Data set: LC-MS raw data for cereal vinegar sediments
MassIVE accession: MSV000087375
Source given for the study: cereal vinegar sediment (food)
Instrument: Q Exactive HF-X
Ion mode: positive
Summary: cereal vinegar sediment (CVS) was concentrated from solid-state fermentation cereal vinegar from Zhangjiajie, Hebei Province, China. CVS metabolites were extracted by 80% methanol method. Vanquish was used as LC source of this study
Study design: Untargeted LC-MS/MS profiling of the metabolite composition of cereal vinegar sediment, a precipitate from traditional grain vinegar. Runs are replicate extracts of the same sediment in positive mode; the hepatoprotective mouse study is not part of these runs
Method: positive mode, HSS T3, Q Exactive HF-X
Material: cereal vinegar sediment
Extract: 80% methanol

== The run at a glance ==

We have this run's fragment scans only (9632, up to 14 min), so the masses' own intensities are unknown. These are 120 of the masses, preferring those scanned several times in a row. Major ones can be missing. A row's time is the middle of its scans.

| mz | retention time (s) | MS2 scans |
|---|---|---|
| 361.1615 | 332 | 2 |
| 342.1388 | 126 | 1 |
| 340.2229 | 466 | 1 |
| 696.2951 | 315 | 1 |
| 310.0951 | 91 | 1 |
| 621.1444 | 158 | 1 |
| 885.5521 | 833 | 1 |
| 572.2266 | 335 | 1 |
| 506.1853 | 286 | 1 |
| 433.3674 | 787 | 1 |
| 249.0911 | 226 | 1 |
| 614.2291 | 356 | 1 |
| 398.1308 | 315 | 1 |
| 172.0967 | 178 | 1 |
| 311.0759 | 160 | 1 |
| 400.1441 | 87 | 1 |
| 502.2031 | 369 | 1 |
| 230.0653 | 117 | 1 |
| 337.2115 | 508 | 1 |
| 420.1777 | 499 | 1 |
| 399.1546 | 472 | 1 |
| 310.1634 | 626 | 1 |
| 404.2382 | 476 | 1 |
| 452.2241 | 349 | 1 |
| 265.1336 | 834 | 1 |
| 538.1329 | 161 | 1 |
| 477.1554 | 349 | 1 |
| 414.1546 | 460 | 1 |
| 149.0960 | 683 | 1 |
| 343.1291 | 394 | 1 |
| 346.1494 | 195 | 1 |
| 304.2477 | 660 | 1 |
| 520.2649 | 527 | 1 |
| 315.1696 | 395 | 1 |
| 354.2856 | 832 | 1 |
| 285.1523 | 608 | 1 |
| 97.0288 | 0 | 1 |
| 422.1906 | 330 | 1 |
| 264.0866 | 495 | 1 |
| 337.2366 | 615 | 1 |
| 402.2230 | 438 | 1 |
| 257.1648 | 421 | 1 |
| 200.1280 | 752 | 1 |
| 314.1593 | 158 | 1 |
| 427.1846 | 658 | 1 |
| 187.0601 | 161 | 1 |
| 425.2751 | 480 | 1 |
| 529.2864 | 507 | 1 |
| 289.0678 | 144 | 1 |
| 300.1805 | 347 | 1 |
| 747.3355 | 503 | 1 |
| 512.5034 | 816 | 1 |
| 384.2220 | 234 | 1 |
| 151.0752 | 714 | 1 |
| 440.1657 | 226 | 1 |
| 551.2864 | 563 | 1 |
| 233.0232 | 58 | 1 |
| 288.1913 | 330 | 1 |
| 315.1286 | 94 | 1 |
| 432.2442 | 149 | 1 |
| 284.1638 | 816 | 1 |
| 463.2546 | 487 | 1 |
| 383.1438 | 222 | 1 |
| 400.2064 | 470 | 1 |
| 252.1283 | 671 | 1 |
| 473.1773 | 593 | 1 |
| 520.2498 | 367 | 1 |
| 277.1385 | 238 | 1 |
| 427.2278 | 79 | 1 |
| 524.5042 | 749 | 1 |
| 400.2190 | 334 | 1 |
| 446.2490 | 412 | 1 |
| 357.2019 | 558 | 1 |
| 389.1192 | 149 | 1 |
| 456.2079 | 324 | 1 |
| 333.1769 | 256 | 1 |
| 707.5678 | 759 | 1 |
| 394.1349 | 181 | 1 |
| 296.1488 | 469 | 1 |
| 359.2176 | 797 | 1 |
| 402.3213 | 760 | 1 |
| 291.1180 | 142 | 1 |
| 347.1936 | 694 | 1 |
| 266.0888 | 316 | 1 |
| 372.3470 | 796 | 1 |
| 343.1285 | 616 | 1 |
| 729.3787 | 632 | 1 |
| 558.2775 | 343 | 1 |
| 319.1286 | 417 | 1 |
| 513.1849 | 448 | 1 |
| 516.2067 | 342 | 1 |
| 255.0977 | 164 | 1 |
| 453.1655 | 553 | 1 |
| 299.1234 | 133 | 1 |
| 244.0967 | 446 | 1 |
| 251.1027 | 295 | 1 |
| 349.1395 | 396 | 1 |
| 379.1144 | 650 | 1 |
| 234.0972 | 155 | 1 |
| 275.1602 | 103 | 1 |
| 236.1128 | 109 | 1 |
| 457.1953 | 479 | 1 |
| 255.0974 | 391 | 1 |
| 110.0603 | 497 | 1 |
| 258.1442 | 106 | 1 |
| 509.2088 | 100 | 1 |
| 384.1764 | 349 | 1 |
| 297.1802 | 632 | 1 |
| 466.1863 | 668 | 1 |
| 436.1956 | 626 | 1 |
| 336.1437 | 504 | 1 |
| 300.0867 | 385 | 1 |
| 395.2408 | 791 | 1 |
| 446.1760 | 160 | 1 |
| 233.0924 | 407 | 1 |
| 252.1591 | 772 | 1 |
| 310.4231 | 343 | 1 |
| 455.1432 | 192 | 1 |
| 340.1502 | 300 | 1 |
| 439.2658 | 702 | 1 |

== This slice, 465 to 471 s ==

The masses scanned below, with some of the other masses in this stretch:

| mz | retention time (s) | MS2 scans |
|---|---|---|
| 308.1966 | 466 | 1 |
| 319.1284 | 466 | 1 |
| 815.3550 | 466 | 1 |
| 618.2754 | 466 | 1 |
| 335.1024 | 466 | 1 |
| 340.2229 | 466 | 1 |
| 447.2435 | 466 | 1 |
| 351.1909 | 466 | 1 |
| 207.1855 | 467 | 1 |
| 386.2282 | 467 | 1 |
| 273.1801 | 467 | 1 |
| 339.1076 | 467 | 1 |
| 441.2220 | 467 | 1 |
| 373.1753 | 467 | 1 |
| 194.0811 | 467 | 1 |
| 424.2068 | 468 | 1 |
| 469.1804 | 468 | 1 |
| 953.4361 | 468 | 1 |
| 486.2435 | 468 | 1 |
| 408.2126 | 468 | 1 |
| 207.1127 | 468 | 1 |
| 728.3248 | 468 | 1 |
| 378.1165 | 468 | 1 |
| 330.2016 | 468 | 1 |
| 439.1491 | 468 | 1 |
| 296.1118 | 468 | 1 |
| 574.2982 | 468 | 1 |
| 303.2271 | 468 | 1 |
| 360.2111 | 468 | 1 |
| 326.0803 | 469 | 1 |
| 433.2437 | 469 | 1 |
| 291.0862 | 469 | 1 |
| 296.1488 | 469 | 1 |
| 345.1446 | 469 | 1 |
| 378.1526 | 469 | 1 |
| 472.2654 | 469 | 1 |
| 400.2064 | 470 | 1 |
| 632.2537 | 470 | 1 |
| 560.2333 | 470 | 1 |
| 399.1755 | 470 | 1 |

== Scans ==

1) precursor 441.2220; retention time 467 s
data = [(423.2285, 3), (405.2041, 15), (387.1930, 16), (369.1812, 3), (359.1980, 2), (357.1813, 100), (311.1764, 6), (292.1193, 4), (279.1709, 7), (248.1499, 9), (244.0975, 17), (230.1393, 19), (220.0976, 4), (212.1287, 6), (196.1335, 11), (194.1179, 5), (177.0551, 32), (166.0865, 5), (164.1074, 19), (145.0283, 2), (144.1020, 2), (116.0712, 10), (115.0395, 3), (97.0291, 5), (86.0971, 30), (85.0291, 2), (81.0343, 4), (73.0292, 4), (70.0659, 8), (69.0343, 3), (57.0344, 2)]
Mass differences fit 2 H2O to 405.2041, 3 H2O to 387.1930. Low-mass fragments fit 164.1074 C10H14NO+, 116.0712 C5H10NO2+, 97.0291 C5H5O2+, 86.0971 C5H12N+, 70.0659 C4H8N+. Often a marker: 86.0971 (leucine or isoleucine immonium); isomers are possible. Tentative formulas, best first: C21H33N2O8+ 0.16.

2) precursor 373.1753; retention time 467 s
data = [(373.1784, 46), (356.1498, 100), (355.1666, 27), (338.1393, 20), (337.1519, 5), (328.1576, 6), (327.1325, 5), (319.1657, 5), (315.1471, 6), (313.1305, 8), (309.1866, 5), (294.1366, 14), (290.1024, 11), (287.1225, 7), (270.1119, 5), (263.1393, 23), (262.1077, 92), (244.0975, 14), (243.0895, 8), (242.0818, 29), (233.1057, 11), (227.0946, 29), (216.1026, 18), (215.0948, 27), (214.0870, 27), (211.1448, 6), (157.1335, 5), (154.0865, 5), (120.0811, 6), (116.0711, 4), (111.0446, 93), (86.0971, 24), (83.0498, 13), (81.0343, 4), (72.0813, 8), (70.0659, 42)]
Ion formula probably C20H25N2O5+. Confidence 0.86.
Peak assignments:
- 373.1784 C20H25N2O5+ (precursor)
- 356.1498 C20H22NO5+ (NH3 lost)
- 355.1666 C20H23N2O4+ (H2O lost)
- 338.1393 C20H20NO4+ (H2O + NH3 lost)
- 319.1657 C17H23N2O4+ (C3H2O lost)
- 263.1393 C14H19N2O3+
- 262.1077 C14H16NO4+
- 244.0975 C14H14NO3+
- 242.0818 C14H12NO3+
- 233.1057 C13H15NO3+•
- 227.0946 C14H13NO2+•
- 216.1026 C13H14NO2+
- 215.0948 C13H13NO2+•
- 214.0870 C13H12NO2+
- 211.1448 C11H19N2O2+
- 157.1335 C8H17N2O+
- 154.0865 C8H12NO2+
- 120.0811 C8H10N+
- 116.0711 C5H10NO2+
- 111.0446 C6H7O2+
- 86.0971 C5H12N+
- 83.0498 C5H7O+
- 81.0343 C5H5O+
- 72.0813 C4H10N+
- 70.0659 C4H8N+

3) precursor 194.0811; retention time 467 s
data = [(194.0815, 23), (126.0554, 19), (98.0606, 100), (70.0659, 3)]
Ion formula probably C10H12NO3+. Confidence 0.71.
Peak assignments:
- 194.0815 C10H12NO3+ (precursor)
- 126.0554 C6H8NO2+ (C4H4O lost)
- 98.0606 C5H8NO+ (C5H4O2 lost)

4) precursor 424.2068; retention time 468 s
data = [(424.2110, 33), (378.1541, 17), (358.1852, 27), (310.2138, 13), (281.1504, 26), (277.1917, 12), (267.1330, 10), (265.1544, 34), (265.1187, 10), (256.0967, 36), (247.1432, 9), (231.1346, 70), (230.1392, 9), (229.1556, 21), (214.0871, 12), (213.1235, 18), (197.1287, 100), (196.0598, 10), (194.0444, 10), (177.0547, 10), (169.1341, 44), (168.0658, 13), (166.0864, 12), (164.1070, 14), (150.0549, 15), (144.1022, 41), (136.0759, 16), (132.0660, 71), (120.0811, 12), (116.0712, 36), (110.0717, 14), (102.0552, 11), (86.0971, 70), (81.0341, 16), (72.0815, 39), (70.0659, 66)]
Low-mass fragments fit 169.1341 C9H17N2O+, 144.1022 C7H14NO2+, 136.0759 C8H10NO+, 132.0660 C5H10NO3+, 120.0811 C8H10N+, 116.0712 C5H10NO2+, 110.0717 C5H8N3+, 102.0552 C4H8NO2+, 86.0971 C5H12N+, 81.0341 C5H5O+, 72.0815 C4H10N+, 70.0659 C4H8N+. Often a marker: 136.0759 (tyrosine immonium), 86.0971 (leucine or isoleucine immonium), 70.0659 (proline immonium); isomers are possible.

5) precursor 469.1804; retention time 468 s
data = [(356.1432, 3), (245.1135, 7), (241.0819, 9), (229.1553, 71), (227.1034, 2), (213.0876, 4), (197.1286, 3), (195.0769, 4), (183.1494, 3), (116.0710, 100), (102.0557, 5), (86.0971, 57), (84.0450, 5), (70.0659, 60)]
Low-mass fragments fit 116.0710 C5H10NO2+, 86.0971 C5H12N+, 70.0659 C4H8N+. Often a marker: 86.0971 (leucine or isoleucine immonium), 70.0659 (proline immonium); isomers are possible.

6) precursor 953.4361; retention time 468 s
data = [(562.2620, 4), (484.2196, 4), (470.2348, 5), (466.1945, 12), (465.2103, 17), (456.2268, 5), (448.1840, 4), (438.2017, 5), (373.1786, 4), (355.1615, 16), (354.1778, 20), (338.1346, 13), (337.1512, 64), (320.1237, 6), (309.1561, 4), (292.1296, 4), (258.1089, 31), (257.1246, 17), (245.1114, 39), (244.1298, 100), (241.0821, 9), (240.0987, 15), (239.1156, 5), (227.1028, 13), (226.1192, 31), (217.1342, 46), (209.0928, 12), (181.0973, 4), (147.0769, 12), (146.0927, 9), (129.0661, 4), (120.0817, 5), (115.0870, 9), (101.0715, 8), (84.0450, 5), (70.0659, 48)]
Low-mass fragments fit 147.0769 C5H11N2O3+, 146.0927 C5H12N3O2+, 120.0817 C8H10N+, 115.0870 C5H11N2O+, 101.0715 C4H9N2O+, 70.0659 C4H8N+. Often a marker: 70.0659 (proline immonium); isomers are possible.

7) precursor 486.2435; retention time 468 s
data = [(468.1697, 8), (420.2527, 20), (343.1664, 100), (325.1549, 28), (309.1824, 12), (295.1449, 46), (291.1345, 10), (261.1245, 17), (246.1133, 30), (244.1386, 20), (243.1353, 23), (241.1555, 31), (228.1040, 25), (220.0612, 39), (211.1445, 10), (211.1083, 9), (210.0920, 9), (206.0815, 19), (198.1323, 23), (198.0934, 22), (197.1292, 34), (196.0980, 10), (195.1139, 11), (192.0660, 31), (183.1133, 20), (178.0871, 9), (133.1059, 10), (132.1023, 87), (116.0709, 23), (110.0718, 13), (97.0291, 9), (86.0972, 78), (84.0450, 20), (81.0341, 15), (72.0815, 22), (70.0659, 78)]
Low-mass fragments fit 132.1023 C6H14NO2+, 116.0709 C5H10NO2+, 110.0718 C5H8N3+, 97.0291 C5H5O2+, 86.0972 C5H12N+, 84.0450 C4H6NO+, 81.0341 C5H5O+, 72.0815 C4H10N+, 70.0659 C4H8N+. Often a marker: 86.0972 (leucine or isoleucine immonium), 84.0450 (glutamate or glutamine fragment), 70.0659 (proline immonium); isomers are possible.

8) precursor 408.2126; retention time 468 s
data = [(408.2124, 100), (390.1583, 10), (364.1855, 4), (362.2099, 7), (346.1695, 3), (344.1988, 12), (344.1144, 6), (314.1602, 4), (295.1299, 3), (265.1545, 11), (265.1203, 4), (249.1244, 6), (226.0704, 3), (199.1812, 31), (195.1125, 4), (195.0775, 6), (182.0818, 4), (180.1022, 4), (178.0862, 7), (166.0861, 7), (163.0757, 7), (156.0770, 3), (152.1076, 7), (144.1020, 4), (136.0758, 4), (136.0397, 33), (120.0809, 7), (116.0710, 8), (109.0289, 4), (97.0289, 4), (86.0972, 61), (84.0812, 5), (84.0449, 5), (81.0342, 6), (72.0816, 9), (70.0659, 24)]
C20H30N3O6+; most likely C20H29N3O6 as [M+H]+. No structure assigned. Confidence 0.80.
Peak assignments:
- 408.2124 C20H30N3O6+ (precursor)
- 362.2099 C19H28N3O4+ (CH2O2 lost)
- 344.1988 C19H26N3O3+ (CH2O2 + H2O lost)
- 314.1602 C15H24NO6+ (C5H6N2 lost)
- 295.1299 C14H19N2O5+
- 265.1203 C13H17N2O4+
- 249.1244 C13H17N2O3+
- 199.1812 C11H23N2O+
- 195.0775 C9H11N2O3+
- 182.0818 C9H12NO3+
- 180.1022 C10H14NO2+
- 178.0862 C10H12NO2+
- 166.0861 C9H12NO2+
- 163.0757 C10H11O2+
- 156.0770 C6H10N3O2+
- 152.1076 C9H14NO+
- 144.1020 C7H14NO2+
- 136.0758 C8H10NO+
- 136.0397 C7H6NO2+
- 120.0809 C8H10N+
- 116.0710 C5H10NO2+
- 109.0289 C6H5O2+
- 97.0289 C5H5O2+
- 86.0972 C5H12N+
- 84.0812 C5H10N+
- 84.0449 C4H6NO+
- 81.0342 C5H5O+
- 72.0816 C4H10N+
- 70.0659 C4H8N+

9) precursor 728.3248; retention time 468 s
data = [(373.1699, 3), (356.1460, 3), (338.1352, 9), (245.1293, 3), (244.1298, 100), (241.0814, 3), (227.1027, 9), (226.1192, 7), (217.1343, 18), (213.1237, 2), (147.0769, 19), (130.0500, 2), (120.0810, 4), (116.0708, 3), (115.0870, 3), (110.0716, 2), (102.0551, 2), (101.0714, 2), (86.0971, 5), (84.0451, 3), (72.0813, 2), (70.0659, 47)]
Ion formula probably C34H46N7O11+. Confidence 0.76.
Peak assignments:
- 244.1298 C10H18N3O4+
- 226.1192 C10H16N3O3+
- 217.1343 C13H17N2O+
- 147.0769 C5H11N2O3+
- 86.0971 C5H12N+
- 70.0659 C4H8N+

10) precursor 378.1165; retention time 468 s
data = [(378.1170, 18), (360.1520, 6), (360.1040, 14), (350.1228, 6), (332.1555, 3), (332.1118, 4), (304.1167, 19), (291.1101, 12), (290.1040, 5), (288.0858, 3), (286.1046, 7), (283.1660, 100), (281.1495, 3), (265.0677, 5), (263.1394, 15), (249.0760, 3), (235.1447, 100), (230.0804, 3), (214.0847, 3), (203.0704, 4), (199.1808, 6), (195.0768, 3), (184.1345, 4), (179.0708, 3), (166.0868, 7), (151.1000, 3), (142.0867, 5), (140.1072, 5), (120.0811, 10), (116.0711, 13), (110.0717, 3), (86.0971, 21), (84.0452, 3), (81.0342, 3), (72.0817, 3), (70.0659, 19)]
Mass differences fit C2H2O3 to 304.1167. Low-mass fragments fit 142.0867 C7H12NO2+, 120.0811 C8H10N+, 116.0711 C5H10NO2+, 86.0971 C5H12N+, 70.0659 C4H8N+. Often a marker: 86.0971 (leucine or isoleucine immonium), 70.0659 (proline immonium); isomers are possible.

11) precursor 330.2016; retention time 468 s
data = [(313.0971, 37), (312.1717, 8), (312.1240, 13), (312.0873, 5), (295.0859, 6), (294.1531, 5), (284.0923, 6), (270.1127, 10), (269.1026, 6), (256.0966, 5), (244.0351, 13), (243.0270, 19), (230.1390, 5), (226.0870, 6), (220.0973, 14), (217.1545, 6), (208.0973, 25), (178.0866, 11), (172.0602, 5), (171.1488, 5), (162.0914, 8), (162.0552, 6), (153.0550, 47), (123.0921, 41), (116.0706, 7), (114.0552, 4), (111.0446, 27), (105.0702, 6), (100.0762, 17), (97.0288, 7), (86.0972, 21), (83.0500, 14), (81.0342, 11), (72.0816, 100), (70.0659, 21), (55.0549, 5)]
Low-mass fragments fit 153.0550 C8H9O3+, 123.0921 C7H11N2+, 116.0706 C5H10NO2+, 111.0446 C6H7O2+, 105.0702 C8H9+, 100.0762 C5H10NO+, 97.0288 C5H5O2+, 86.0972 C5H12N+, 83.0500 C5H7O+, 81.0342 C5H5O+, 72.0816 C4H10N+, 70.0659 C4H8N+, 55.0549 C4H7+. Often a marker: 86.0972 (leucine or isoleucine immonium), 70.0659 (proline immonium); isomers are possible.

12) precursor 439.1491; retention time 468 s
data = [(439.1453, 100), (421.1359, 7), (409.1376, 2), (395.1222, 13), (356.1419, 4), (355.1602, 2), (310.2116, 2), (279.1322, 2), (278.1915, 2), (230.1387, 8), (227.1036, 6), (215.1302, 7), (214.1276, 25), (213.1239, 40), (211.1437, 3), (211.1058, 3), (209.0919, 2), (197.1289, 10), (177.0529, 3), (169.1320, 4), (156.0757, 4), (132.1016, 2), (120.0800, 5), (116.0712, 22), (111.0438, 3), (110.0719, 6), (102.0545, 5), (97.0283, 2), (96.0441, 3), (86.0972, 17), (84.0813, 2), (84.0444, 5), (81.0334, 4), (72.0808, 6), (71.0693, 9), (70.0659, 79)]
Low-mass fragments fit 116.0712 C5H10NO2+, 110.0719 C5H8N3+, 86.0972 C5H12N+, 84.0444 C4H6NO+, 72.0808 C4H10N+, 70.0659 C4H8N+. Often a marker: 86.0972 (leucine or isoleucine immonium), 70.0659 (proline immonium); isomers are possible. Tentative formulas, best first: C15H27N4O9S+ 0.17.

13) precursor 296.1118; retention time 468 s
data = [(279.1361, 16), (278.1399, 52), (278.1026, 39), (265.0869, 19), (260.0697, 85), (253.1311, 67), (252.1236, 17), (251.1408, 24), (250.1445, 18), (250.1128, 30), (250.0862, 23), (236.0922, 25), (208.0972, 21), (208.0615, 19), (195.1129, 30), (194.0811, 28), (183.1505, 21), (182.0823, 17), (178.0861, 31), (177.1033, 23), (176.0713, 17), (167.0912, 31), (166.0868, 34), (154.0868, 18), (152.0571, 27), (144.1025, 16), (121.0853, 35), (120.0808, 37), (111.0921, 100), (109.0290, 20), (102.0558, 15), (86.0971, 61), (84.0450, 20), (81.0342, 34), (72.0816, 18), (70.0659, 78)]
Ion formula probably C14H18NO6+. This scan alone may not settle the call. Confidence 0.83.
Peak assignments:
- 278.1026 C14H16NO5+ (H2O lost)
- 260.0697 C14H12O5+•
- 252.1236 C13H18NO4+ (CO2 lost)
- 236.0922 C12H14NO4+ (C2H4O2 lost)
- 208.0972 C11H14NO3+ (C3H4O3 lost)
- 208.0615 C10H10NO4+ (C4H8O2 lost)
- 194.0811 C10H12NO3+
- 182.0823 C9H12NO3+
- 178.0861 C10H12NO2+
- 176.0713 C10H10NO2+
- 166.0868 C9H12NO2+
- 154.0868 C8H12NO2+
- 144.1025 C7H14NO2+
- 120.0808 C8H10N+
- 109.0290 C6H5O2+
- 102.0558 C4H8NO2+
- 86.0971 C5H12N+
- 84.0450 C4H6NO+
- 81.0342 C5H5O+
- 72.0816 C4H10N+
- 70.0659 C4H8N+

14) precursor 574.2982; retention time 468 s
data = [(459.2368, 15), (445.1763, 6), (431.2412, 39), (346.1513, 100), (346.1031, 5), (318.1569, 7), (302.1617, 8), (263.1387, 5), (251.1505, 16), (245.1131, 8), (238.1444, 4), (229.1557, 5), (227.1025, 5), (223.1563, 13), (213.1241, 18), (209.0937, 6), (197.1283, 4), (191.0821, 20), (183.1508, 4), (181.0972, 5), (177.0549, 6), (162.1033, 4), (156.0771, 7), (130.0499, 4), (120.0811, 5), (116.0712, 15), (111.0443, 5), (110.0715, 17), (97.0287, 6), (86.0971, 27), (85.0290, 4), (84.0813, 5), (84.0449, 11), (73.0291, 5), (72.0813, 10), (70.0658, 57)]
C27H40N7O7+; most likely C27H39N7O7 as [M+H]+. No structure assigned. Confidence 0.82.
Peak assignments:
- 459.2368 C22H31N6O5+
- 431.2412 C21H31N6O4+
- 229.1557 C11H21N2O3+
- 223.1563 C11H19N4O+
- 213.1241 C10H17N2O3+
- 209.0937 C10H13N2O3+
- 191.0821 C10H11N2O2+
- 183.1508 C10H19N2O+
- 181.0972 C9H13N2O2+
- 177.0549 C10H9O3+
- 162.1033 C9H12N3+
- 156.0771 C6H10N3O2+
- 130.0499 C5H8NO3+
- 120.0811 C8H10N+
- 116.0712 C5H10NO2+
- 111.0443 C6H7O2+
- 110.0715 C5H8N3+
- 97.0287 C5H5O2+
- 86.0971 C5H12N+
- 84.0813 C5H10N+
- 84.0449 C4H6NO+
- 73.0291 C3H5O2+
- 72.0813 C4H10N+
- 70.0658 C4H8N+

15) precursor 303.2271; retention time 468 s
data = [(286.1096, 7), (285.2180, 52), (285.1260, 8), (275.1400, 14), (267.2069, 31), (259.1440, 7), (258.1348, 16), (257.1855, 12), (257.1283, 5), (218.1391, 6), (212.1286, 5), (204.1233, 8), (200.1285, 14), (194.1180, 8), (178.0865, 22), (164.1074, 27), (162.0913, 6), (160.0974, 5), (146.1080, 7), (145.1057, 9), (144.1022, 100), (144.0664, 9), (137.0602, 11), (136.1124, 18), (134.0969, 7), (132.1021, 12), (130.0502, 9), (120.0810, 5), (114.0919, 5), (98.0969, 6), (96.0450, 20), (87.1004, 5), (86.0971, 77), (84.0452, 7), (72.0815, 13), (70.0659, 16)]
Ion formula probably C15H31N2O4+. Confidence 0.55.
Peak assignments:
- 285.2180 C15H29N2O3+ (H2O lost)
- 218.1391 C10H20NO4+ (C5H11N lost)
- 204.1233 C9H18NO4+ (C6H13N lost)
- 200.1285 C10H18NO3+
- 164.1074 C10H14NO+
- 162.0913 C10H12NO+
- 160.0974 C7H14NO3+
- 144.1022 C7H14NO2+
- 144.0664 C6H10NO3+
- 137.0602 C8H9O2+
- 136.1124 C9H14N+
- 134.0969 C9H12N+
- 132.1021 C6H14NO2+
- 130.0502 C5H8NO3+
- 120.0810 C8H10N+
- 114.0919 C6H12NO+
- 98.0969 C6H12N+
- 96.0450 C5H6NO+
- 86.0971 C5H12N+
- 84.0452 C4H6NO+
- 72.0815 C4H10N+
- 70.0659 C4H8N+

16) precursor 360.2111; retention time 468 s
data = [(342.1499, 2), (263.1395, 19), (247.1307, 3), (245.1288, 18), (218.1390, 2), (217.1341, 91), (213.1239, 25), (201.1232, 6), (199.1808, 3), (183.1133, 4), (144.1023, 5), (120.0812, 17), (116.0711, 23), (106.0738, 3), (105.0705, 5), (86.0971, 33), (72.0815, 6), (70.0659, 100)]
C16H30N3O6+; most likely C16H29N3O6 as [M+H]+. No structure assigned. Confidence 0.85.
Peak assignments:
- 263.1395 C14H19N2O3+
- 245.1288 C14H17N2O2+
- 217.1341 C13H17N2O+
- 213.1239 C10H17N2O3+
- 144.1023 C7H14NO2+
- 120.0812 C8H10N+
- 116.0711 C5H10NO2+
- 105.0705 C8H9+
- 86.0971 C5H12N+
- 72.0815 C4H10N+
- 70.0659 C4H8N+

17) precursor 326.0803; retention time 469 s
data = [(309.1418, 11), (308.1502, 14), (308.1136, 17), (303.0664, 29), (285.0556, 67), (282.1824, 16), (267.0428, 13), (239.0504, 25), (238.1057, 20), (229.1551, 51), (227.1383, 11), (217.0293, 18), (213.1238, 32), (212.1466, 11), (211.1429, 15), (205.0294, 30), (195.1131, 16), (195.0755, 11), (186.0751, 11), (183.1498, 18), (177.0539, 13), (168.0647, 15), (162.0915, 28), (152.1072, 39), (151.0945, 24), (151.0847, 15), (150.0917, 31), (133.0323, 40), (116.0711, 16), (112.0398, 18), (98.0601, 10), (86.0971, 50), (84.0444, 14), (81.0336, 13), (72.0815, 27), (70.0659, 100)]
Low-mass fragments fit 152.1072 C9H14NO+, 150.0917 C9H12NO+, 116.0711 C5H10NO2+, 112.0398 C5H6NO2+, 98.0601 C5H8NO+, 86.0971 C5H12N+, 84.0444 C4H6NO+, 81.0336 C5H5O+, 72.0815 C4H10N+, 70.0659 C4H8N+. Often a marker: 86.0971 (leucine or isoleucine immonium), 70.0659 (proline immonium); isomers are possible.

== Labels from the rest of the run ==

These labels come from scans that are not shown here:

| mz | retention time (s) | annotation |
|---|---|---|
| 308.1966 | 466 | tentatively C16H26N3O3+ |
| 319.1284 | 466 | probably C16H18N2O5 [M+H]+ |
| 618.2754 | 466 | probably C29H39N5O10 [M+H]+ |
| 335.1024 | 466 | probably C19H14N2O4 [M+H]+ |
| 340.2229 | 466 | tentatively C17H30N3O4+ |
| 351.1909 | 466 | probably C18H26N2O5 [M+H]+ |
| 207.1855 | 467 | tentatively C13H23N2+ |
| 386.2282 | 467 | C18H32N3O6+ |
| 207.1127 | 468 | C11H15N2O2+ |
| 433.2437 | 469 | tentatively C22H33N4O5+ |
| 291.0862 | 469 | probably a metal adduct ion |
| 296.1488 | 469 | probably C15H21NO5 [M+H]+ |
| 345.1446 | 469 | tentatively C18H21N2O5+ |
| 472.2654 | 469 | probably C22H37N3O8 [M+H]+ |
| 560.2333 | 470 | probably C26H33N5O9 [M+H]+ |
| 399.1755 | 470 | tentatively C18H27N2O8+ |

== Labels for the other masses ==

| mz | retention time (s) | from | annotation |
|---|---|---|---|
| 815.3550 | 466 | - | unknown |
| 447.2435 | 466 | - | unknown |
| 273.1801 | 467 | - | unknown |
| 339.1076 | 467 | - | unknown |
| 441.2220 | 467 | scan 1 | unknown |
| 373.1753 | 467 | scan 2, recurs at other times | tentatively C20H25N2O5+ (perhaps background, or a peak's tail) |
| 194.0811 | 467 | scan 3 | tentatively C10H12NO3+ |
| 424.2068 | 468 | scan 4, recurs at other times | unknown (perhaps background, or a peak's tail) |
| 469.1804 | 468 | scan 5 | unknown |
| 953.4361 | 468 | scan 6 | unknown |
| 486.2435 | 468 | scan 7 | unknown |
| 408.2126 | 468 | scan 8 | probably C20H29N3O6 [M+H]+ |
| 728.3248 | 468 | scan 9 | tentatively C34H46N7O11+ |
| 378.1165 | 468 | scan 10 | unknown |
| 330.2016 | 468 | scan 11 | unknown |
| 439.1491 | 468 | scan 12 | unknown |
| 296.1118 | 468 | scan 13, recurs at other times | tentatively C14H18NO6+ (perhaps background, or a peak's tail) |
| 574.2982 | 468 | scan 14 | probably C27H39N7O7 [M+H]+ |
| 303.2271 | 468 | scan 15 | tentatively C15H31N2O4+ |
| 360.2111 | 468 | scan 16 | probably C16H29N3O6 [M+H]+ |
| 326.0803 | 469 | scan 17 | unknown |
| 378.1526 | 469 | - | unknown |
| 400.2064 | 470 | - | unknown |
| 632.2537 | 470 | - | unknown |